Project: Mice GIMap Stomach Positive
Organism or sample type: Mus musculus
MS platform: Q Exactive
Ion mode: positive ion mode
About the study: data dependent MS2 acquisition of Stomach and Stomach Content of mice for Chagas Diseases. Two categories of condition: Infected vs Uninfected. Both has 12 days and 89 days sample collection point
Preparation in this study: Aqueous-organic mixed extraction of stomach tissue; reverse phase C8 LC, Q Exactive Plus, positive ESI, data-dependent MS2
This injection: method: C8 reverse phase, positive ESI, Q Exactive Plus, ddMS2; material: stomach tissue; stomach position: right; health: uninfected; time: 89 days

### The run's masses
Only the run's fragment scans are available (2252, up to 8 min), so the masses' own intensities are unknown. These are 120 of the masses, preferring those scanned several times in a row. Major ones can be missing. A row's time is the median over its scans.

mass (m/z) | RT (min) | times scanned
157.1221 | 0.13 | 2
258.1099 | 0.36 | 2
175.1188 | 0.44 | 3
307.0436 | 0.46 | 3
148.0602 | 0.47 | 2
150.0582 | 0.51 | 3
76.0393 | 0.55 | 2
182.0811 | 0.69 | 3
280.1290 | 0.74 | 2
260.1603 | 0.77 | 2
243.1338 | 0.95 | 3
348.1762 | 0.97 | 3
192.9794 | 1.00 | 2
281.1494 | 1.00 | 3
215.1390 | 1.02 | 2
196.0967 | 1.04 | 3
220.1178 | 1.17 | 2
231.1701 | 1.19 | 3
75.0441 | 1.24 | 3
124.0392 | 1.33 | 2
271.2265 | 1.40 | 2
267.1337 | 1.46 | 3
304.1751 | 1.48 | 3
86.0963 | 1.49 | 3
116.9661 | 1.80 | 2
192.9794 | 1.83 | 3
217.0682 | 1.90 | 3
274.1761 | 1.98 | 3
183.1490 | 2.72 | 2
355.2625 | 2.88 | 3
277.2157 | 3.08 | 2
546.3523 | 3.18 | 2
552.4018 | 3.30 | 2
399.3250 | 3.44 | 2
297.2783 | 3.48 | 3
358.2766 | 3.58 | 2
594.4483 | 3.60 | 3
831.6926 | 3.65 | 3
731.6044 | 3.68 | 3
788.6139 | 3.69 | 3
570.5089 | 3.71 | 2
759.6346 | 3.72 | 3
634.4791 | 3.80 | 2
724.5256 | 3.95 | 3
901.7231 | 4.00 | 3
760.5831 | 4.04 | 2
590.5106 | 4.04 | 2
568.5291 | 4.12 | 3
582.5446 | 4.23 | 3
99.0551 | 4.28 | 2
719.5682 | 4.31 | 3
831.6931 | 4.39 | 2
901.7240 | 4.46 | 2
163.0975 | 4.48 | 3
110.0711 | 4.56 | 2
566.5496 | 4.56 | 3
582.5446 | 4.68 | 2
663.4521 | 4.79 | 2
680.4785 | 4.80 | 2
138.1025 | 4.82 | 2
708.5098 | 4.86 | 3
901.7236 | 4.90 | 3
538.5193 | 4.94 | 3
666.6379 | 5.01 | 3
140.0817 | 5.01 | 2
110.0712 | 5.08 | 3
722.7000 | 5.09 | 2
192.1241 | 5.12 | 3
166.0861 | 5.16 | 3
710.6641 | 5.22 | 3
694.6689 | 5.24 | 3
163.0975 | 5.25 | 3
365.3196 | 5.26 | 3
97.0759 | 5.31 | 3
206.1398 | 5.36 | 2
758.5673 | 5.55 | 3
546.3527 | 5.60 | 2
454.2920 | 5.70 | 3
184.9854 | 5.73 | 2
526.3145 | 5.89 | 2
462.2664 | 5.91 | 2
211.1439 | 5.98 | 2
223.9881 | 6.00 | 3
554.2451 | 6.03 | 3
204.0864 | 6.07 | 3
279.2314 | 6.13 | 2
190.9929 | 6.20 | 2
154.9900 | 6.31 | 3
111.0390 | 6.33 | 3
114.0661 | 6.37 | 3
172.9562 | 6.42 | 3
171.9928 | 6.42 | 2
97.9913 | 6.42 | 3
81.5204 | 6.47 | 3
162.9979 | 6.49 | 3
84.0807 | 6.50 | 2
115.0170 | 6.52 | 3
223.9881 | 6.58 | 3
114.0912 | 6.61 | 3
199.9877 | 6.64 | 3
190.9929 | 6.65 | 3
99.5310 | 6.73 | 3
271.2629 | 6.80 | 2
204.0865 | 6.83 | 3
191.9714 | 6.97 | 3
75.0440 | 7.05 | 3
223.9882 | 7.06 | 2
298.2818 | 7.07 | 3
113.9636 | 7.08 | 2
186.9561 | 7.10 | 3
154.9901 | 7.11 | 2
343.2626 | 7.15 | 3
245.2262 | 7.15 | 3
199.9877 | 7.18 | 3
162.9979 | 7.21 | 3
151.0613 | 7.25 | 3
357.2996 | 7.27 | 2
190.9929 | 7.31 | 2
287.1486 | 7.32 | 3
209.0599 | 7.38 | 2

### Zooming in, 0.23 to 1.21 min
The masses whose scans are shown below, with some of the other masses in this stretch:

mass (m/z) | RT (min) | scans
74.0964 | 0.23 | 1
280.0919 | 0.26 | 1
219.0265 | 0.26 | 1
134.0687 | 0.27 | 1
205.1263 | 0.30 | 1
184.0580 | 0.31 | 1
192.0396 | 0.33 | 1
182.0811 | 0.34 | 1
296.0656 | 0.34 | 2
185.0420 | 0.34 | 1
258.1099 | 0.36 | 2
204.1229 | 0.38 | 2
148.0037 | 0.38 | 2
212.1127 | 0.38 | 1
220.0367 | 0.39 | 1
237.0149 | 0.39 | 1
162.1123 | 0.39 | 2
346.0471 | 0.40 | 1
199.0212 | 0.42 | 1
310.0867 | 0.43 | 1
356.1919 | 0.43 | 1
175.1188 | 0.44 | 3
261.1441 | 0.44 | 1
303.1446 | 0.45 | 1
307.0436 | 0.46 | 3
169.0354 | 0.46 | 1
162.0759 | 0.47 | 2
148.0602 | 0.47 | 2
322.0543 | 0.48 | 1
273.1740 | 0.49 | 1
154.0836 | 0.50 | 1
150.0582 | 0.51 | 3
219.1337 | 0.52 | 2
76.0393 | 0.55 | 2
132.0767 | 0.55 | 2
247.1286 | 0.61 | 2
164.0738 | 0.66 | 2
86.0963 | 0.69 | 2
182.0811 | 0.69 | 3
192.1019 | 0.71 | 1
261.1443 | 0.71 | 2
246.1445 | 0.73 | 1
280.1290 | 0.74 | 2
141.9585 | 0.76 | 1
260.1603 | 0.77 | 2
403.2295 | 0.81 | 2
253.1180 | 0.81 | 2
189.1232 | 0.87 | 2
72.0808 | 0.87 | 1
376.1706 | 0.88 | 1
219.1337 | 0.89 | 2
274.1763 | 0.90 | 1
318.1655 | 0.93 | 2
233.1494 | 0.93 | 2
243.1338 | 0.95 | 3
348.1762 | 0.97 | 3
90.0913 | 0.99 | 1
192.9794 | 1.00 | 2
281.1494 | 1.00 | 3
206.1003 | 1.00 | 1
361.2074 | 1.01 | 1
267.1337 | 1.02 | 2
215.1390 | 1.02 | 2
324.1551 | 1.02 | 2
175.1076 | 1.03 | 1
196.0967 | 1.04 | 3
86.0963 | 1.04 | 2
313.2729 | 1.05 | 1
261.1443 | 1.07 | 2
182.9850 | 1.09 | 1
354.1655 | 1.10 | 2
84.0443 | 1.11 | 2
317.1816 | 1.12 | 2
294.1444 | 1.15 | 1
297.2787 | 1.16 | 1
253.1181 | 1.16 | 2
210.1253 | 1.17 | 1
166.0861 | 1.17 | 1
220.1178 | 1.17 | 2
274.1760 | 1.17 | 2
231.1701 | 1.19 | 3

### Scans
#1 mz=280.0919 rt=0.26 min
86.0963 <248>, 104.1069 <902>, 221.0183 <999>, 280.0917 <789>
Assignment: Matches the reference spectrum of Glycero-3-phosphocholine. Formula C8H20NO6P, ion [M+Na]+, structure C[N+](C)(C)CCOP(=O)([O-])OCC(O)CO. A positional isomer or stereoisomer could give the same spectrum. Belongs to Lipids and lipid-like molecules > Glycerophospholipids.
Peak formulas, by exact mass: 280.0917 precursor; 221.0183 C5H11NaO6P+ from *CCOP(=O)([O-])OCC(O)CO; 104.1069 C5H14NO+ choline; 86.0963 C5H12N+

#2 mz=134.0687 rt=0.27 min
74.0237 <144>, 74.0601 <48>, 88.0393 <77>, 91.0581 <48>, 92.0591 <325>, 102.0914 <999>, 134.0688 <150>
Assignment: Composition C5H9N3Na+; not identified further. Another ion of the same compound would help confirm this.

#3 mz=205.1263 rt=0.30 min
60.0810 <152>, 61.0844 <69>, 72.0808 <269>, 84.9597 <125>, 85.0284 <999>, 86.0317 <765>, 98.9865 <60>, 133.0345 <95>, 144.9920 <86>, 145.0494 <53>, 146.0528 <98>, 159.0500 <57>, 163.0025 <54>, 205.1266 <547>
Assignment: Composition C9H18NO4+; not identified further. Likely class: Carboxylic acids and derivatives. The selected precursor is its M+1 isotope peak.

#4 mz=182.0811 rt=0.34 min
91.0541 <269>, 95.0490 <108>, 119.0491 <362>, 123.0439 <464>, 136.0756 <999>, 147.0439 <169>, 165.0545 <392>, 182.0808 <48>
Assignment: Putatively Tyrosine (C9H11NO3, [M+H]+): O=C(O)C(N)Cc1ccc(O)cc1. (Carboxylic acids and derivatives).
Peak formulas, by exact mass: 182.0808 precursor; 165.0545 C9H9O3+ loss of NH3; 147.0439 C9H7O2+ loss of H2O + NH3; 136.0756 C8H10NO+ loss of CH2O2; 123.0439 C7H7O2+ loss of C2H5NO; 119.0491 C8H7O+ loss of CH5NO2; 95.0490 C6H7O+ loss of C3H5NO2; 91.0541 C7H7+ loss of C2H5NO3

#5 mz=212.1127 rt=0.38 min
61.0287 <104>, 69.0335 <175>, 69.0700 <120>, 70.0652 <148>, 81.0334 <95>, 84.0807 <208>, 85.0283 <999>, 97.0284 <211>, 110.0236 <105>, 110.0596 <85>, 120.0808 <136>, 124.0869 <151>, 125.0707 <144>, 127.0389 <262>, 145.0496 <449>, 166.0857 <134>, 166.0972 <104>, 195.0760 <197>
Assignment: Fragments with one fitting formula: 166.0972 C8H12N3O+, 125.0707 C6H9N2O+, 124.0869 C6H10N3+, 61.0287 C2H5O2+. No confident formula. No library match.

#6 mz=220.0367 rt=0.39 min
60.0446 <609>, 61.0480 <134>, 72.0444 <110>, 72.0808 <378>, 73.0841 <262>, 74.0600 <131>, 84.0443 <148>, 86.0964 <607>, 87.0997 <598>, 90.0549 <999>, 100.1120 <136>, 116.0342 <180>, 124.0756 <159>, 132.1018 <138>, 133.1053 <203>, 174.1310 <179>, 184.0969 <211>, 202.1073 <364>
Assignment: Appears at about the same time as scan 4, and together they fit one molecule, C9H11NO3, as [M+H]+ there and [M+K]+ here. That would make the ion C9H11KNO3+.

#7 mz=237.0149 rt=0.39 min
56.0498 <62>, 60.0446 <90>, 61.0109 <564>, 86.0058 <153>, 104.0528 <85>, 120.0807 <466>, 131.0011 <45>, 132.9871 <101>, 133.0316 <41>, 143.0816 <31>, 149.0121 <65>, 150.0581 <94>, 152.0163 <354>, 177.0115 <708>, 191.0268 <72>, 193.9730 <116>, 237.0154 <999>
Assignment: C10H9N2OS2+; most likely C10H8N2OS2 as [M+H]+. No structure assigned. Likely class: Benzothiazoles.
Peak formulas, by exact mass: 237.0154 precursor; 191.0268 C9H7N2OS+ loss of CH2S; 177.0115 C8H5N2OS+ loss of C2H4S; 152.0163 C7H6NOS+ loss of C3H3NS; 86.0058 C3H4NS+; 61.0109 C2H5S+
Candidates for C10H8N2OS2 [M+H]+, with the chance of each: 2-(4,5-dihydro-1,3-thiazol-2-yl)-1,3-benzothiazol-6-ol, Oc1ccc2nc(C3=NCCS3)sc2c1: 0.39; 2-(4,5-dihydro-1,3-thiazol-2-yl)-1,2-benzothiazol-3-one, O=c1c2ccccc2sn1C1=NCCS1: 0.07; 2-(4,5-dihydro-1,3-thiazol-2-yl)-1,3-benzothiazol-4-ol, Oc1cccc2sc(C3=NCCS3)nc12: 0.04; not listed: 0.50

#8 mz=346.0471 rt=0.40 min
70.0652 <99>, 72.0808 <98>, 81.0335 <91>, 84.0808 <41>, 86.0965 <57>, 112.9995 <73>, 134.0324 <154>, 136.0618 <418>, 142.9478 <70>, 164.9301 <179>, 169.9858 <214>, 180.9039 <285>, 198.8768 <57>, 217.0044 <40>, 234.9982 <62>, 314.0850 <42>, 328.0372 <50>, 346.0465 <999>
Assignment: Precursor loses H2O to 328.0372. Fragments with one fitting formula: 136.0618 C5H6N5+, 86.0965 C5H12N+, 84.0808 C5H10N+, 81.0335 C5H5O+, 72.0808 C4H10N+, 70.0652 C4H8N+. Commonly read as 136.0618 (protonated adenine), 70.0652 (proline immonium), though other structures fit. No confident formula. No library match.

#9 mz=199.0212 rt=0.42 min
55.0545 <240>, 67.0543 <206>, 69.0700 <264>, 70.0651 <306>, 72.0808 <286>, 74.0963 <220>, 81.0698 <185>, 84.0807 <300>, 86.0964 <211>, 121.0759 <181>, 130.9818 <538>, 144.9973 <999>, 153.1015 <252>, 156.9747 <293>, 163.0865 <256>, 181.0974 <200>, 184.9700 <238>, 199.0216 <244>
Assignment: Precursor loses C3H6 to 156.9747. No confident formula. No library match.

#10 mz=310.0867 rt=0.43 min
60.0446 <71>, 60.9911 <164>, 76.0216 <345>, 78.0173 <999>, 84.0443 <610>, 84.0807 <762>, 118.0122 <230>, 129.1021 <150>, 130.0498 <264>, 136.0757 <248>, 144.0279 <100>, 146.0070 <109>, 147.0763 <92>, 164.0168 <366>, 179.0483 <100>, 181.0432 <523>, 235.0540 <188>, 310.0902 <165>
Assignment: Precursor loses C2H5NO2 to 235.0540, C5H7NO3 to 181.0432. Fragments with one fitting formula: 147.0763 C5H11N2O3+, 136.0757 C8H10NO+, 130.0498 C5H8NO3+, 129.1021 C6H13N2O+, 84.0807 C5H10N+, 84.0443 C4H6NO+, 60.0446 C2H6NO+. Commonly read as 136.0757 (tyrosine immonium), 84.0807 (lysine or pipecolate immonium), 84.0443 (glutamate or glutamine fragment), though other structures fit. No confident formula. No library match.

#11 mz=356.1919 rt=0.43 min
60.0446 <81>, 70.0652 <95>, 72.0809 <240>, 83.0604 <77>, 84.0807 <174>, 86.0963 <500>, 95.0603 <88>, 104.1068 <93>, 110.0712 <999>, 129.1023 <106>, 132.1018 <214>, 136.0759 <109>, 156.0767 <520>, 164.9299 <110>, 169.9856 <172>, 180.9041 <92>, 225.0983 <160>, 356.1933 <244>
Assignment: C15H26N5O5+; most likely C15H25N5O5 as [M+H]+. No structure assigned.
Peak formulas, by exact mass: 356.1933 precursor; 225.0983 C9H13N4O3+; 156.0767 C6H10N3O2+; 136.0759 C8H10NO+; 132.1018 C6H14NO2+; 129.1023 C6H13N2O+; 110.0712 C5H8N3+; 104.1068 C5H14NO+; 95.0603 C5H7N2+; 86.0963 C5H12N+; 84.0807 C5H10N+; 83.0604 C4H7N2+; 72.0809 C4H10N+; 70.0652 C4H8N+; 60.0446 C2H6NO+

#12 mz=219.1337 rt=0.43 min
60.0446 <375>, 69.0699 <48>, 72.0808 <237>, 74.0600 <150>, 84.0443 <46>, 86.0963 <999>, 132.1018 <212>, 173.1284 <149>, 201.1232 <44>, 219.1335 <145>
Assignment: C9H19N2O4+; most likely C9H18N2O4 as [M+H]+. No structure assigned. Likely class: Carboxylic acids and derivatives.
Peak formulas, by exact mass: 219.1335 precursor; 201.1232 C9H17N2O3+ loss of H2O; 173.1284 C8H17N2O2+ loss of CH2O2; 132.1018 C6H14NO2+ loss of C3H5NO2; 86.0963 C5H12N+; 84.0443 C4H6NO+; 74.0600 C3H8NO+; 72.0808 C4H10N+; 69.0699 C5H9+; 60.0446 C2H6NO+

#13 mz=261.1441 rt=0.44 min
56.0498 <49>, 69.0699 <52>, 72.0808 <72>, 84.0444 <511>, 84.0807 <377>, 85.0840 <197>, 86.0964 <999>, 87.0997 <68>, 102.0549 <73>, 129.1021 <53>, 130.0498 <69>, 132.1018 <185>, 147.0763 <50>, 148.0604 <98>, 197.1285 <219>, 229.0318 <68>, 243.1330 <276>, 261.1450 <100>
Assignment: C11H21N2O5+; most likely C11H20N2O5 as [M+H]+. No structure assigned. Likely class: Carboxylic acids and derivatives. A better scan would help confirm this.
Peak formulas, by exact mass: 261.1450 precursor; 243.1330 C11H19N2O4+ loss of H2O; 197.1285 C10H17N2O2+ loss of CH2O2 + H2O; 148.0604 C5H10NO4+; 147.0763 C5H11N2O3+; 132.1018 C6H14NO2+; 130.0498 C5H8NO3+; 129.1021 C6H13N2O+; 102.0549 C4H8NO2+; 86.0964 C5H12N+; 84.0807 C5H10N+; 84.0444 C4H6NO+; 72.0808 C4H10N+; 69.0699 C5H9+; 56.0498 C3H6N+
Candidates for C11H20N2O5 [M+H]+, with the chance of each: Glu-Leu, CC(C)CC(NC(=O)C(N)CCC(=O)O)C(=O)O: 0.17; glutamylisoleucine, CCC(C)C(NC(=O)C(N)CCC(=O)O)C(=O)O: 0.09; not listed: 0.74

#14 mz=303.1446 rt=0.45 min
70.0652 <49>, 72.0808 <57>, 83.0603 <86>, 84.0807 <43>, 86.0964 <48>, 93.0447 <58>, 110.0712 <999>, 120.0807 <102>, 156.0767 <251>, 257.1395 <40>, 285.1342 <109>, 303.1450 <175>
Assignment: [M+H]+ of C15H18N4O3; a weak lead is Histidinyl-Phenylalanine, NC(Cc1cnc[nH]1)C(=O)NC(Cc1ccccc1)C(=O)O or something close to it. Likely class: Carboxylic acids and derivatives.
Peak formulas, by exact mass: 303.1450 precursor; 285.1342 C15H17N4O2+ loss of H2O; 257.1395 C14H17N4O+ loss of CH2O2; 156.0767 C6H10N3O2+; 120.0807 C8H10N+; 110.0712 C5H8N3+; 93.0447 C5H5N2+; 86.0964 C5H12N+; 84.0807 C5H10N+; 83.0603 C4H7N2+; 72.0808 C4H10N+; 70.0652 C4H8N+
Candidates for C15H18N4O3 [M+H]+, with the chance of each: Histidinyl-Phenylalanine, NC(Cc1cnc[nH]1)C(=O)NC(Cc1ccccc1)C(=O)O: 0.34; Phe-his, NC(Cc1ccccc1)C(=O)NC(Cc1cnc[nH]1)C(=O)O: 0.05; not listed: 0.61

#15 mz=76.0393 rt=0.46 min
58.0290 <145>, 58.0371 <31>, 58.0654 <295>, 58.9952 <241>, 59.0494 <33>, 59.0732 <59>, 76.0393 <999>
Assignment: Composition C2H6NO2+; not identified further.

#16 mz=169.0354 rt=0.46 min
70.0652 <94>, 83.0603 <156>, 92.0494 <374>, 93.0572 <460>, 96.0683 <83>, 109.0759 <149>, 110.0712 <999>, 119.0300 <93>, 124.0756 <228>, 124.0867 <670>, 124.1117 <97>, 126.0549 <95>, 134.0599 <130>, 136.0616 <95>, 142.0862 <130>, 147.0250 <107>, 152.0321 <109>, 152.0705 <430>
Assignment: Composition C5H5N4O3+; not identified further. A better scan would help confirm this. Some main peaks are unassigned, so the spectrum may be mixed.

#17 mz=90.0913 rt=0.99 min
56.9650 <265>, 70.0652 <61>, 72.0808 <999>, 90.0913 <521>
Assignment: [M+H]+ of C4H11NO; a weak lead is Dimethylethanolamine, CN(C)CCO or something close to it. Likely class: Organonitrogen compounds.
Peak formulas, by exact mass: 90.0913 precursor; 72.0808 C4H10N+ loss of H2O
Candidates for C4H11NO [M+H]+, with the chance of each: Dimethylethanolamine, CN(C)CCO: 0.49; not listed: 0.51

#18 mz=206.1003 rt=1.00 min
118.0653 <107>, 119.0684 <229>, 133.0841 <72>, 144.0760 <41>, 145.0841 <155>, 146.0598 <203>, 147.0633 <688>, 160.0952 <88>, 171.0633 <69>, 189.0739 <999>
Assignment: Composition C11H13N2O2+; not identified further. The selected precursor is its M+1 isotope peak.

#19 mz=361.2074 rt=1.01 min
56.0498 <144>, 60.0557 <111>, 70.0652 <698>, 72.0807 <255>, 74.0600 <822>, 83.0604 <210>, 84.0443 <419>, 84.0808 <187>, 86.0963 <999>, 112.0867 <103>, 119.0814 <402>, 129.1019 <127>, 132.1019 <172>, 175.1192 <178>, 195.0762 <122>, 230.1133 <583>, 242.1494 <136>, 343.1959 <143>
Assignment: C15H29N4O6+; most likely C15H28N4O6 as [M+H]+. No structure assigned.
Peak formulas, by exact mass: 242.1494 C11H20N3O3+; 230.1133 C9H16N3O4+; 195.0762 C9H11N2O3+; 175.1192 C6H15N4O2+; 132.1019 C6H14NO2+; 129.1019 C6H13N2O+; 119.0814 C4H11N2O2+; 112.0867 C5H10N3+; 86.0963 C5H12N+; 84.0808 C5H10N+; 84.0443 C4H6NO+; 83.0604 C4H7N2+; 74.0600 C3H8NO+; 72.0807 C4H10N+; 70.0652 C4H8N+; 56.0498 C3H6N+
Candidates for C15H28N4O6 [M+H]+, with the chance of each: Thr-Gln-Leu, CC(C)CC(NC(=O)C(CCC(N)=O)NC(=O)C(N)C(C)O)C(=O)O: 0.17; Thr-Gln-Ile, CCC(C)C(NC(=O)C(CCC(N)=O)NC(=O)C(N)C(C)O)C(=O)O: 0.09; not listed: 0.74

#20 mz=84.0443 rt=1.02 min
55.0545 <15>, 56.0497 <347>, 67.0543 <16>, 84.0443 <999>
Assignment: C4H6NO+; most likely C4H5NO as [M+H]+. No structure assigned.
Peak formulas, by exact mass: 84.0443 precursor; 56.0497 C3H6N+ loss of CO

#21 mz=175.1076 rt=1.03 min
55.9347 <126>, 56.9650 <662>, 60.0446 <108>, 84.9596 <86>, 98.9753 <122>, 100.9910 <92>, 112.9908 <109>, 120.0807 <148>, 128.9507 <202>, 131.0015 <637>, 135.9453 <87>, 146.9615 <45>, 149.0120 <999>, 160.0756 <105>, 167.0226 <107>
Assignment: Composition C7H15N2O3+; not identified further. A better scan would help confirm this. Some main peaks are unassigned, so the spectrum may be mixed.

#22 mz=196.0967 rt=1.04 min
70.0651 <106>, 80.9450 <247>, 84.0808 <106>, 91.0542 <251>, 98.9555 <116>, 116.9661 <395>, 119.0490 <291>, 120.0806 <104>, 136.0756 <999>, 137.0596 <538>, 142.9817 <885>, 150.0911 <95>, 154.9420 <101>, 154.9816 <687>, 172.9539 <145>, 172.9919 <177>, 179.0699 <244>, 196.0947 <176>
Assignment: Tentatively Tyrosine methyl ester, COC(=O)C(N)Cc1ccc(O)cc1 (C10H13NO3, [M+H]+).

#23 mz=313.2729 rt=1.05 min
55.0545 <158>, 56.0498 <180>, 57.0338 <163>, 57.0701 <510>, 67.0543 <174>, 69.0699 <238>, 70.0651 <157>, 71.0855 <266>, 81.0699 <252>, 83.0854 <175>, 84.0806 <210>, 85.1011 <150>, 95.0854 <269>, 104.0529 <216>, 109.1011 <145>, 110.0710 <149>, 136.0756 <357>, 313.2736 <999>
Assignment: Fragments with one fitting formula: 110.0710 C5H8N3+, 109.1011 C8H13+, 95.0854 C7H11+, 85.1011 C6H13+, 84.0806 C5H10N+, 83.0854 C6H11+, 81.0699 C6H9+, 71.0855 C5H11+, 70.0651 C4H8N+, 69.0699 C5H9+, 67.0543 C5H7+, 57.0701 C4H9+, 57.0338 C3H5O+, 56.0498 C3H6N+, 55.0545 C4H7+. Commonly read as 110.0710 (histidine immonium), 84.0806 (lysine or pipecolate immonium), 70.0651 (proline immonium), though other structures fit. No confident formula. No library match.

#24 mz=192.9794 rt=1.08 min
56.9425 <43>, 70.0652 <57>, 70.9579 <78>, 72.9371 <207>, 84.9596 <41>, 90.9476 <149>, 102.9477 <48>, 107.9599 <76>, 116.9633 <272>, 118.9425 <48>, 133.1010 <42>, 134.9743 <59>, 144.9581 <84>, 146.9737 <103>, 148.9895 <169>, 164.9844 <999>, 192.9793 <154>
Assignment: Likely iron adduct ion: FeC4H9O5+.

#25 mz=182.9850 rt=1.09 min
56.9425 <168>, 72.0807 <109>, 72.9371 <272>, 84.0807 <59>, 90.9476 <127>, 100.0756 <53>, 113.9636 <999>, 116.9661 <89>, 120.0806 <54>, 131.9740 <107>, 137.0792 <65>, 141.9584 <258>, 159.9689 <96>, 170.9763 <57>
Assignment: Reads as inorganic or metal-containing ion.

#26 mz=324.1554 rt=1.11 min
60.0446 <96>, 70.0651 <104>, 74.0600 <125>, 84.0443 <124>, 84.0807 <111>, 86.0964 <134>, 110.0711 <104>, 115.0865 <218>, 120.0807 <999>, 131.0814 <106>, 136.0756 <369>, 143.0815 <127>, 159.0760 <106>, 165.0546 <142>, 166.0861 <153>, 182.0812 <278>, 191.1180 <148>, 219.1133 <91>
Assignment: [M+H]+ of C15H21N3O5; a weak lead is Ala-Ala-Tyr, CC(N)C(=O)NC(C)C(=O)NC(Cc1ccc(O)cc1)C(=O)O or something close to it.
Peak formulas, by exact mass: 219.1133 C12H15N2O2+; 191.1180 C11H15N2O+; 182.0812 C9H12NO3+; 166.0861 C9H12NO2+; 165.0546 C9H9O3+; 159.0760 C6H11N2O3+; 143.0815 C6H11N2O2+; 136.0756 C8H10NO+; 131.0814 C5H11N2O2+; 120.0807 C8H10N+; 115.0865 C5H11N2O+; 110.0711 C5H8N3+; 86.0964 C5H12N+; 84.0807 C5H10N+; 84.0443 C4H6NO+; 74.0600 C3H8NO+; 70.0651 C4H8N+; 60.0446 C2H6NO+

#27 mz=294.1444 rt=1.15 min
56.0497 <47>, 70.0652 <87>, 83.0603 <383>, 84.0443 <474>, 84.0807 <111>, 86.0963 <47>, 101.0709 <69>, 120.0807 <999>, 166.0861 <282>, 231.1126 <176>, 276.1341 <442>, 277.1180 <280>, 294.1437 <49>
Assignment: [M+H]+ of C14H19N3O4; a weak lead is Gln-Phe, NC(=O)CCC(N)C(=O)NC(Cc1ccccc1)C(=O)O or something close to it. Likely class: Carboxylic acids and derivatives.
Peak formulas, by exact mass: 294.1437 precursor; 277.1180 C14H17N2O4+ loss of NH3; 276.1341 C14H18N3O3+ loss of H2O; 231.1126 C13H15N2O2+ loss of CH5NO2; 166.0861 C9H12NO2+; 120.0807 C8H10N+; 101.0709 C4H9N2O+; 86.0963 C5H12N+; 84.0807 C5H10N+; 84.0443 C4H6NO+; 83.0603 C4H7N2+; 70.0652 C4H8N+; 56.0497 C3H6N+

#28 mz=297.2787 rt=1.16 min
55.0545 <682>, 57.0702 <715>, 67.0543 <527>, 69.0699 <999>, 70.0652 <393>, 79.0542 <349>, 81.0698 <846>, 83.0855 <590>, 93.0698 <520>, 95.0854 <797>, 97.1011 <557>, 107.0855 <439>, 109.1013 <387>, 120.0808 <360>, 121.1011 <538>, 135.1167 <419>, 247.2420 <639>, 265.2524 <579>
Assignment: Precursor loses CH4O to 265.2524. Fragments with one fitting formula: 109.1013 C8H13+, 97.1011 C7H13+, 95.0854 C7H11+, 93.0698 C7H9+, 83.0855 C6H11+, 81.0698 C6H9+, 79.0542 C6H7+, 70.0652 C4H8N+, 69.0699 C5H9+, 67.0543 C5H7+, 57.0702 C4H9+, 55.0545 C4H7+. Commonly read as 70.0652 (proline immonium), though other structures fit. No confident formula. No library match.

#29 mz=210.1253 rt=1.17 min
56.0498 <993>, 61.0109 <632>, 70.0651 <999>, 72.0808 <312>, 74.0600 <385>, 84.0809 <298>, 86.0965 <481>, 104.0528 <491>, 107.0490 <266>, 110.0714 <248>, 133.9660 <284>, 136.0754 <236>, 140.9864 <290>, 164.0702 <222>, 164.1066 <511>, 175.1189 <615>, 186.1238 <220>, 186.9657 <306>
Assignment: Fragments with one fitting formula: 164.1066 C10H14NO+, 136.0754 C8H10NO+, 110.0714 C5H8N3+, 107.0490 C7H7O+, 86.0965 C5H12N+, 84.0809 C5H10N+, 74.0600 C3H8NO+, 72.0808 C4H10N+, 70.0651 C4H8N+, 56.0498 C3H6N+. Commonly read as 136.0754 (tyrosine immonium), 110.0714 (histidine immonium), 86.0965 (leucine or isoleucine immonium), though other structures fit. No confident formula. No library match.

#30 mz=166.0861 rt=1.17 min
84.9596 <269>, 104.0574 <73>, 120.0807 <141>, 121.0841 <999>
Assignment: Tentative composition C9H12NO2+. Some main peaks are unassigned, so the spectrum may be mixed.

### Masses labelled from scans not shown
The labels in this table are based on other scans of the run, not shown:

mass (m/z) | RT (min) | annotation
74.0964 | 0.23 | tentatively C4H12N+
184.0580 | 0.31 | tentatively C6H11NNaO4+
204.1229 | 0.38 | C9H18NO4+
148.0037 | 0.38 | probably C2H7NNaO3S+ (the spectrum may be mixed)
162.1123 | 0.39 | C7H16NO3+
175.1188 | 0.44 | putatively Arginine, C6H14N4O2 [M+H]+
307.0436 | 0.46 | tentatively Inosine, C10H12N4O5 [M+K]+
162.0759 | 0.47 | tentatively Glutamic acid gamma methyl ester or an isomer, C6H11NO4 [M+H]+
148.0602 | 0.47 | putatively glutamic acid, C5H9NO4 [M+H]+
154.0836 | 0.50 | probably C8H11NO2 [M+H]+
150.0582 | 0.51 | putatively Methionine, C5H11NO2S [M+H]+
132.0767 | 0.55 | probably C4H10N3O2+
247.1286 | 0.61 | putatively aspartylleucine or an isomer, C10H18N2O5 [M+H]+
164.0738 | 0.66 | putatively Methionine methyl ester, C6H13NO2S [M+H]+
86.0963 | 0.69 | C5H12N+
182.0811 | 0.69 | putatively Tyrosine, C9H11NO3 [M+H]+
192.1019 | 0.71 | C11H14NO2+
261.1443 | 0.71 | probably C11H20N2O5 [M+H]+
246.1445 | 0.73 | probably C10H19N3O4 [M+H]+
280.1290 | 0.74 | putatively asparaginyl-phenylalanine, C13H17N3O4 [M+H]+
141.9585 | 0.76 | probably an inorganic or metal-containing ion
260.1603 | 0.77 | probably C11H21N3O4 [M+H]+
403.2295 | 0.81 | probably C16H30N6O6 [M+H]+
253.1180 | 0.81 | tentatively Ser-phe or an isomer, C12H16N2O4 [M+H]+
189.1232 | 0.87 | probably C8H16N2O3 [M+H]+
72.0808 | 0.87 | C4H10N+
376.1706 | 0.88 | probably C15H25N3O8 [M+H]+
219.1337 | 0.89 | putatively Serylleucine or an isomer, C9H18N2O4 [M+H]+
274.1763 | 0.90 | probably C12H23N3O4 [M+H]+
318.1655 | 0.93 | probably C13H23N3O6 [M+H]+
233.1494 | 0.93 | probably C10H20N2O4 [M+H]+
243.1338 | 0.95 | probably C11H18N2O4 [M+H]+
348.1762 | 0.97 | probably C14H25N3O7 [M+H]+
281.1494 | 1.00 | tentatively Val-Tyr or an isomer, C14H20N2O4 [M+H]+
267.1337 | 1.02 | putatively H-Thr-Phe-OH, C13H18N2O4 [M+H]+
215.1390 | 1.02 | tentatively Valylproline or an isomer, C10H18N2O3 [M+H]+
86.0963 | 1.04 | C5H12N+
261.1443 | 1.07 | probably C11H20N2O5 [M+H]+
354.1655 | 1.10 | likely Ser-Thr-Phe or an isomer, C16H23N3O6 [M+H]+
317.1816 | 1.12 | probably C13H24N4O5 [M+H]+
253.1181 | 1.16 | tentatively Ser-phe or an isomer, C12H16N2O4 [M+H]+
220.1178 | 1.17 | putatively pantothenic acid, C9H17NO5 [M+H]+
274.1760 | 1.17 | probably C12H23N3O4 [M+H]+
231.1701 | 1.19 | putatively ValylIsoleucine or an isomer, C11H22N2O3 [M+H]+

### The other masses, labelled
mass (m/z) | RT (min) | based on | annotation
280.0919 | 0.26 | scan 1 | putatively Glycero-3-phosphocholine, C8H20NO6P [M+Na]+
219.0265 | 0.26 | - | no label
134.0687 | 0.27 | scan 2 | probably C5H9N3Na+
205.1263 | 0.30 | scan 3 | perhaps an isotope peak of C9H18NO4+
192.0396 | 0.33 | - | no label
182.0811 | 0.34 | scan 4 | putatively Tyrosine, C9H11NO3 [M+H]+
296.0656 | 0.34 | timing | probably [M+K]+ of the molecule that gives 280.0919 (putatively Glycero-3-phosphocholine)
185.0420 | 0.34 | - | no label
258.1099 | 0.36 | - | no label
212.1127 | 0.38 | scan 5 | no label
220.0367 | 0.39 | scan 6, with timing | probably [M+K]+ of the molecule that gives 182.0811 (putatively Tyrosine)
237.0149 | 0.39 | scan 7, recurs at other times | probably C10H8N2OS2 [M+H]+ (perhaps background, or a peak's tail)
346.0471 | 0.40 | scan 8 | no label
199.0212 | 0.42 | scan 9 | no label
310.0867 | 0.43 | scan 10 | no label
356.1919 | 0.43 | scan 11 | probably C15H25N5O5 [M+H]+
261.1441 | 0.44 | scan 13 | probably C11H20N2O5 [M+H]+
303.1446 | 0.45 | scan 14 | tentatively Histidinyl-Phenylalanine or an isomer, C15H18N4O3 [M+H]+
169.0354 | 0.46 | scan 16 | probably C5H5N4O3+ (the spectrum may be mixed)
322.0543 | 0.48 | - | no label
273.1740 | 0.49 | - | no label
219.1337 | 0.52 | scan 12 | probably C9H18N2O4 [M+H]+
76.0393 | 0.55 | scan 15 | probably C2H6NO2+
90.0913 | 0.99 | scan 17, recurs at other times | tentatively Dimethylethanolamine or an isomer, C4H11NO [M+H]+ (perhaps background, or a peak's tail)
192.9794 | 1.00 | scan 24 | probably an iron adduct ion
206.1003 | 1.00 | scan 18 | perhaps an isotope peak of C11H13N2O2+
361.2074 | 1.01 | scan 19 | probably C15H28N4O6 [M+H]+
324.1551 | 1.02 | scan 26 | tentatively Ala-Ala-Tyr or an isomer, C15H21N3O5 [M+H]+
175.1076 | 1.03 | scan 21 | probably C7H15N2O3+ (the spectrum may be mixed)
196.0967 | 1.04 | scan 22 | tentatively Tyrosine methyl ester, C10H13NO3 [M+H]+
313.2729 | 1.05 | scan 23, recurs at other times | no label (perhaps background, or a peak's tail)
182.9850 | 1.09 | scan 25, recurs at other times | probably an inorganic or metal-containing ion (perhaps background, or a peak's tail)
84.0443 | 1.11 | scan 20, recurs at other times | probably C4H5NO [M+H]+ (perhaps background, or a peak's tail)
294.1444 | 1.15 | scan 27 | tentatively Gln-Phe or an isomer, C14H19N3O4 [M+H]+
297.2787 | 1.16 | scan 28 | no label
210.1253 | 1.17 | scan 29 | no label
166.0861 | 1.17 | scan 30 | tentatively C9H12NO2+ (the spectrum may be mixed)

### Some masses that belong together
- At 0.26 min, 2 masses probably come from one molecule, putatively Glycero-3-phosphocholine (C8H20NO6P): 280.0919 [M+Na]+ and 296.0656 [M+K]+.
- At 0.34 min, 2 masses probably come from one molecule, putatively Tyrosine (C9H11NO3): 182.0811 [M+H]+ and 220.0367 [M+K]+.